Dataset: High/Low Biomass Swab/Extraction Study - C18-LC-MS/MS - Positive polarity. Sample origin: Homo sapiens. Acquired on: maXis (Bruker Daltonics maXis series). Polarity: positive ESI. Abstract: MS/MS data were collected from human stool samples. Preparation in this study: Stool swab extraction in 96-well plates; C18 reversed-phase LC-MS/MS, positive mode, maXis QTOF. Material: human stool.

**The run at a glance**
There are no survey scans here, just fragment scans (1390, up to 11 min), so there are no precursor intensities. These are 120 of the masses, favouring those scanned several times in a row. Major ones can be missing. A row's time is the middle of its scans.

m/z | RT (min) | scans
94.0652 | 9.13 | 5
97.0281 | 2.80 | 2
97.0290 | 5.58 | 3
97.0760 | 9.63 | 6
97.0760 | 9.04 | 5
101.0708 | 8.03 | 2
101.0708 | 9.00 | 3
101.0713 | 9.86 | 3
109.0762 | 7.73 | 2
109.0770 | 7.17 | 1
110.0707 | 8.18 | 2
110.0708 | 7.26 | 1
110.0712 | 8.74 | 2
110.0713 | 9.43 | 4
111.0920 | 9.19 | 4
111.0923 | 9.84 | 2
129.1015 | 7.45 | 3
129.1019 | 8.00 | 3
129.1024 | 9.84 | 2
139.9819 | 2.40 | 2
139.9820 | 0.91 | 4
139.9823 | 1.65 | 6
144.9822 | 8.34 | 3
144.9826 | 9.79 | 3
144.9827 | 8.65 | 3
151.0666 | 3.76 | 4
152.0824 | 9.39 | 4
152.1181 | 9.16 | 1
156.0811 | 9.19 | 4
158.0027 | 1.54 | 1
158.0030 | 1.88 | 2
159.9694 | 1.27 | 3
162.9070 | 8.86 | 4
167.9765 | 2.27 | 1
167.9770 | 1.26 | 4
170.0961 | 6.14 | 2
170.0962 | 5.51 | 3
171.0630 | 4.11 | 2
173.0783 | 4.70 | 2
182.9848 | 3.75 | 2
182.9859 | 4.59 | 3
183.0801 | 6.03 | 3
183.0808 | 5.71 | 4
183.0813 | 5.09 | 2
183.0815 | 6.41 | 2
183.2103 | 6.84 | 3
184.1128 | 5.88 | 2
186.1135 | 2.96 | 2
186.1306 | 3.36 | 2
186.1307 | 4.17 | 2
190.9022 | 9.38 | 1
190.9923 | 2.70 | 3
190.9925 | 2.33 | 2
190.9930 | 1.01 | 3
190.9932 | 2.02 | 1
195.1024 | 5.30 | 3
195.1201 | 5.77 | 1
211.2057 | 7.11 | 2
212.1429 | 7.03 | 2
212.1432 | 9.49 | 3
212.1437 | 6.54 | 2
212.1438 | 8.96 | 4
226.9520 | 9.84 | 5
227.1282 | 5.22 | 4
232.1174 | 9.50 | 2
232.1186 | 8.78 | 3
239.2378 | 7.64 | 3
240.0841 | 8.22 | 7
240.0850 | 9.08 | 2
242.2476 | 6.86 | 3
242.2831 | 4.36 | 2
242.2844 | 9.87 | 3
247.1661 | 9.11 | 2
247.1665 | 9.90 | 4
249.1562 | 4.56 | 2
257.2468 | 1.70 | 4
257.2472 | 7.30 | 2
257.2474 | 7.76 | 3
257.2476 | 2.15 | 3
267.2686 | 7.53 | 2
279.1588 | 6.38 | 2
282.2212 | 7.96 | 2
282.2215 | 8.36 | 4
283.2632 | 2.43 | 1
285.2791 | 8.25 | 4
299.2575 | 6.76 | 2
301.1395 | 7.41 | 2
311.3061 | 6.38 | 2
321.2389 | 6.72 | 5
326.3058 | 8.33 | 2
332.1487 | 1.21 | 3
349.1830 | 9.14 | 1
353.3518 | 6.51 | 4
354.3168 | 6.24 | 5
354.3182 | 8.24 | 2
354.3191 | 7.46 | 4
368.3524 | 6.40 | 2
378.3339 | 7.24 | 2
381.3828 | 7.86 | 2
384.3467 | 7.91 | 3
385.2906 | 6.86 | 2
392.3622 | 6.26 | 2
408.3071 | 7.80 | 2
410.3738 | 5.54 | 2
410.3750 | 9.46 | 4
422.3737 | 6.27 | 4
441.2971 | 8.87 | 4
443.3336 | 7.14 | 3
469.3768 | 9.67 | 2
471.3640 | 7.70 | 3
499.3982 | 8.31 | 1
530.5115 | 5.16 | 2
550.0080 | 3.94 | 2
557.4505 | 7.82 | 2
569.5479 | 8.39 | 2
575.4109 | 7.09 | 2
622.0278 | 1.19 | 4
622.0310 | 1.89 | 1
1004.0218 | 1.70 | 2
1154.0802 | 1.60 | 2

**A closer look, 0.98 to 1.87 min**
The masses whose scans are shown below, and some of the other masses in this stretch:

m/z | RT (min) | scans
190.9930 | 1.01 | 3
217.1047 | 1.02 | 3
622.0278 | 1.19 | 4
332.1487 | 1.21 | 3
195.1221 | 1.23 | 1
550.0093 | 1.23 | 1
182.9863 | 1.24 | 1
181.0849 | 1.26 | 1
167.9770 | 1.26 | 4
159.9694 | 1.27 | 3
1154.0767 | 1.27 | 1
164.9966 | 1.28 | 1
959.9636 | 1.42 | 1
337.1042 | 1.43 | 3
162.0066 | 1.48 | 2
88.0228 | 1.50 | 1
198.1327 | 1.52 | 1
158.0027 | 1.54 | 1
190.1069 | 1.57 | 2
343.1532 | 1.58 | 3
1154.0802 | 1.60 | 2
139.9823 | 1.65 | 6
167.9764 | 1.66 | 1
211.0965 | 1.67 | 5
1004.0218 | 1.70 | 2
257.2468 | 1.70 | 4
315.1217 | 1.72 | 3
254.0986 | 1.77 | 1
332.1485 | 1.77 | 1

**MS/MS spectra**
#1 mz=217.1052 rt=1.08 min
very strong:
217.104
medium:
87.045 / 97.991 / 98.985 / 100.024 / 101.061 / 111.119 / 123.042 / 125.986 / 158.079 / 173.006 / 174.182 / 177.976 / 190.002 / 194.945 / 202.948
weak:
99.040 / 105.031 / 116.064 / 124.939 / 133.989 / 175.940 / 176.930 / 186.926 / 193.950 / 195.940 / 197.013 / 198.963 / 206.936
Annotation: No formula scored well. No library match.

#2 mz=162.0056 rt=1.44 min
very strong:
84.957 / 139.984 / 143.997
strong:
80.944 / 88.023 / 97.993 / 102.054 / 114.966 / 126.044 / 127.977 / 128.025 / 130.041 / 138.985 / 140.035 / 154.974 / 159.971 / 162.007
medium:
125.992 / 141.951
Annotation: No formula scored well. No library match.

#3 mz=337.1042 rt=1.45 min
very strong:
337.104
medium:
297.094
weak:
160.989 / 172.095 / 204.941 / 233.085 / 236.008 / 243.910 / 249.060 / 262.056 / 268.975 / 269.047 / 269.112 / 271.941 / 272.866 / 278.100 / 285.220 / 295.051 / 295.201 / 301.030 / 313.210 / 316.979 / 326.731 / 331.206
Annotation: Tentative composition C18H18NaO5+. This ion alone may not settle the call.

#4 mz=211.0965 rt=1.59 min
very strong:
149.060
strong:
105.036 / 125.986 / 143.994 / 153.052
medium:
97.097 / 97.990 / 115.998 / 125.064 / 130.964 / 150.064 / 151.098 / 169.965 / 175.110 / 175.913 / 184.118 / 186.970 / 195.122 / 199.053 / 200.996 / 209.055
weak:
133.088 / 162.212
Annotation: Tentative composition C11H15O4+. A better scan would help confirm this. Much of the strong signal is not assigned to this ion.

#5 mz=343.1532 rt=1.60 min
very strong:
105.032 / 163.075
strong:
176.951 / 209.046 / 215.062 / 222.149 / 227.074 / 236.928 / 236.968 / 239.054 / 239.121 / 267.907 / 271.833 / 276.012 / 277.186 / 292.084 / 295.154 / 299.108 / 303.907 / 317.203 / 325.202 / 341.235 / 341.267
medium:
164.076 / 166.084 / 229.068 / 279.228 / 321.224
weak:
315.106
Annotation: Tentative composition C20H23O5+. A better scan would help confirm this. Much of the strong signal is not assigned to this ion.

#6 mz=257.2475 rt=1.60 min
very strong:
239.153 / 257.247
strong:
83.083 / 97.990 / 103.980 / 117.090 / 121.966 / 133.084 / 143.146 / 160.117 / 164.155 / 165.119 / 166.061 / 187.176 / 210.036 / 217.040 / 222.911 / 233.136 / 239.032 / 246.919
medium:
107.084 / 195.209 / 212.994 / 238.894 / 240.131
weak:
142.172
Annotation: Tentative composition C16H33O2+. A better scan would help confirm this. Much of the strong signal is not assigned to this ion.

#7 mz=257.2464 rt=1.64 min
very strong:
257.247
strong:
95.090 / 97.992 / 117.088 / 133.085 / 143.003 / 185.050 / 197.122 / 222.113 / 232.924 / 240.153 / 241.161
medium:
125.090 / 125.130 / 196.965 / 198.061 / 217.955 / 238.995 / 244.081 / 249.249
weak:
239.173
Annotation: Tentative composition C16H33O2+. A better scan would help confirm this. Much of the strong signal is not assigned to this ion.

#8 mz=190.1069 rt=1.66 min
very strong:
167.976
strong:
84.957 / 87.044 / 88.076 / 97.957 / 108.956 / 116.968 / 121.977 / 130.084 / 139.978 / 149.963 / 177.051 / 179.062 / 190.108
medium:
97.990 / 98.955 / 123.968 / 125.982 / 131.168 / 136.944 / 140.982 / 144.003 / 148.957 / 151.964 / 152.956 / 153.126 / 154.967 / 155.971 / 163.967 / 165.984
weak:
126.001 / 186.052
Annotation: Tentative composition C8H16NO4+. A better scan would help confirm this. Much of the strong signal is not assigned to this ion.

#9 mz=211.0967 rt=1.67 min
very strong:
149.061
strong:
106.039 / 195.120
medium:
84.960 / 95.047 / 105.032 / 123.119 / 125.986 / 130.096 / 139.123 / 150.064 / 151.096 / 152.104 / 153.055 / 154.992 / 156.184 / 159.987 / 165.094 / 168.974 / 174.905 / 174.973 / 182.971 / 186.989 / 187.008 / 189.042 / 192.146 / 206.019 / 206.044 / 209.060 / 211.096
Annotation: Tentative composition C11H15O4+. Much of the strong signal is not assigned to this ion.

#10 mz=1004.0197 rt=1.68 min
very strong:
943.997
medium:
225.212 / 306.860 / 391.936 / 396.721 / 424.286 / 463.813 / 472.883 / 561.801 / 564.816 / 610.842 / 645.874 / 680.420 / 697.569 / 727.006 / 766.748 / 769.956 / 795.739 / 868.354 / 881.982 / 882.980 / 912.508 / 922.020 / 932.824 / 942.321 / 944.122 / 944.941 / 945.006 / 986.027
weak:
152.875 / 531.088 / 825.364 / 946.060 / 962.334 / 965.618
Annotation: Neutral losses: C3H9N to 944.941, C2H4O2 to 943.997. No formula scored well. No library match.

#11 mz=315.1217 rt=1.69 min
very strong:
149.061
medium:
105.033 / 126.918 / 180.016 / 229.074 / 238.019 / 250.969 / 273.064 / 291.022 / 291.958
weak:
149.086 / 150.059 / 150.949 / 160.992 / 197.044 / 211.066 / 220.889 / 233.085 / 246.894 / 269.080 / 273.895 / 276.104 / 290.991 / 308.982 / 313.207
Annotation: C18H19O5+; most likely C18H18O5 as [M+H]+. No structure assigned. A better scan would help confirm this. Estimated probability 0.71.
Possible structures for C18H18O5 [M+H]+ (probability):
Diethylene glycol dibenzoate, O=C(OCCOCCOC(=O)c1ccccc1)c1ccccc1 (0.22)
COc1ccc2c(c1)OC1c3cc(OC)c(OC)cc3OCC21 (0.03)
other (0.75)
Peak formulas, by exact mass:
105.033 = C7H5O+
149.061 = C9H9O2+
197.044 = C9H9O5+
269.080 = C16H13O4+ (loss of C2H6O)

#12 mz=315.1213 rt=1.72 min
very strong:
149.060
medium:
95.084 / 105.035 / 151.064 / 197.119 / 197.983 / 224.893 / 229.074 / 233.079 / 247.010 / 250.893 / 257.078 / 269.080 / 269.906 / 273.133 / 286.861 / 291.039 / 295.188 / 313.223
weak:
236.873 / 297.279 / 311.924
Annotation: Tentative composition C18H19O5+. A better scan would help confirm this. Much of the strong signal is not assigned to this ion.

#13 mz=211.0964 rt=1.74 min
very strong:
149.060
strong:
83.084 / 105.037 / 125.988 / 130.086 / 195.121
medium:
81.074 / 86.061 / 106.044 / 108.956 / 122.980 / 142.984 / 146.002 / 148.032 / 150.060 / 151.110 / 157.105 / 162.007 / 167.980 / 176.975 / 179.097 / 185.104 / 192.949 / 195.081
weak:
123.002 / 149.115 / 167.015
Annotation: Tentative composition C11H15O4+. Much of the strong signal is not assigned to this ion.

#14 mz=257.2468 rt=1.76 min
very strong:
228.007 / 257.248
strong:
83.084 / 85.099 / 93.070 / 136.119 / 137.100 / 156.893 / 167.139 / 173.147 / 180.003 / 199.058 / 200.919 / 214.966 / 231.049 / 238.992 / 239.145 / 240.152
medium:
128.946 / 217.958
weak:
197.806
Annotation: Tentative composition C16H33O2+. A better scan would help confirm this. Much of the strong signal is not assigned to this ion.

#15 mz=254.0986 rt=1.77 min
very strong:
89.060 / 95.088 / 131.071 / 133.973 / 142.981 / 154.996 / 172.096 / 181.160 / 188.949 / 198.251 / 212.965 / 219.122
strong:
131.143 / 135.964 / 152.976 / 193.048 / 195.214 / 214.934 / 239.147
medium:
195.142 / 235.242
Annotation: Fragments with one fitting formula: 89.060 C4H9O2+. No formula scored well. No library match.

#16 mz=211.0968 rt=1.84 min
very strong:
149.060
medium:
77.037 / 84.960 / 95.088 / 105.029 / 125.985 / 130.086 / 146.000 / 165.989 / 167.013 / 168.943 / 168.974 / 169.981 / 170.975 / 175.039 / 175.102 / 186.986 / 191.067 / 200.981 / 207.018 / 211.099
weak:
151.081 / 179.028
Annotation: Tentative composition C11H15O4+. A better scan would help confirm this. Much of the strong signal is not assigned to this ion.

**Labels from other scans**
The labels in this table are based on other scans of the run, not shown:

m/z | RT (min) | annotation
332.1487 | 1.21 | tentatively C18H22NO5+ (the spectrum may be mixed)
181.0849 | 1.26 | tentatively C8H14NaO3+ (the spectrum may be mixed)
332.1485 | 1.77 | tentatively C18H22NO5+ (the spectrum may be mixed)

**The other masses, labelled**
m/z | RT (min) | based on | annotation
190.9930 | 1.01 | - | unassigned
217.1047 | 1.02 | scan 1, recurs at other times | unassigned (perhaps background, or a peak's tail)
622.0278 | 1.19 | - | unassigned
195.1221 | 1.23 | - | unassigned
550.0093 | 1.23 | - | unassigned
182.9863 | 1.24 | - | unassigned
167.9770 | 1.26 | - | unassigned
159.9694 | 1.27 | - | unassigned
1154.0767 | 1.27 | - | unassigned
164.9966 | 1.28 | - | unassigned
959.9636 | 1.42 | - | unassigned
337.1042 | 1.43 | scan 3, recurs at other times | tentatively C18H18NaO5+ (perhaps background, or a peak's tail)
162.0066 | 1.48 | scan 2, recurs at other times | unassigned (perhaps background, or a peak's tail)
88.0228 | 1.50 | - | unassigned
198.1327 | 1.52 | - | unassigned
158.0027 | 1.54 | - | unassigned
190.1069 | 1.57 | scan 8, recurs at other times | tentatively C8H16NO4+ (the spectrum may be mixed) (perhaps background, or a peak's tail)
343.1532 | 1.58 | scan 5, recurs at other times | tentatively C20H23O5+ (the spectrum may be mixed) (perhaps background, or a peak's tail)
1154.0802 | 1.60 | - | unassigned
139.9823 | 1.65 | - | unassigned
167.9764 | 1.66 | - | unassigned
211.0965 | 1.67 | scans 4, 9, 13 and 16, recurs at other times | tentatively C11H15O4+ (the spectrum may be mixed) (perhaps background, or a peak's tail)
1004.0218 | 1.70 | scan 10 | unassigned
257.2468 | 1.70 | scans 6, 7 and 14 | tentatively C16H33O2+ (the spectrum may be mixed)
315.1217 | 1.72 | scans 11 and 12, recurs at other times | probably C18H18O5 [M+H]+ (perhaps background, or a peak's tail)
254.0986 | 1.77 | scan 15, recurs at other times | unassigned (perhaps background, or a peak's tail)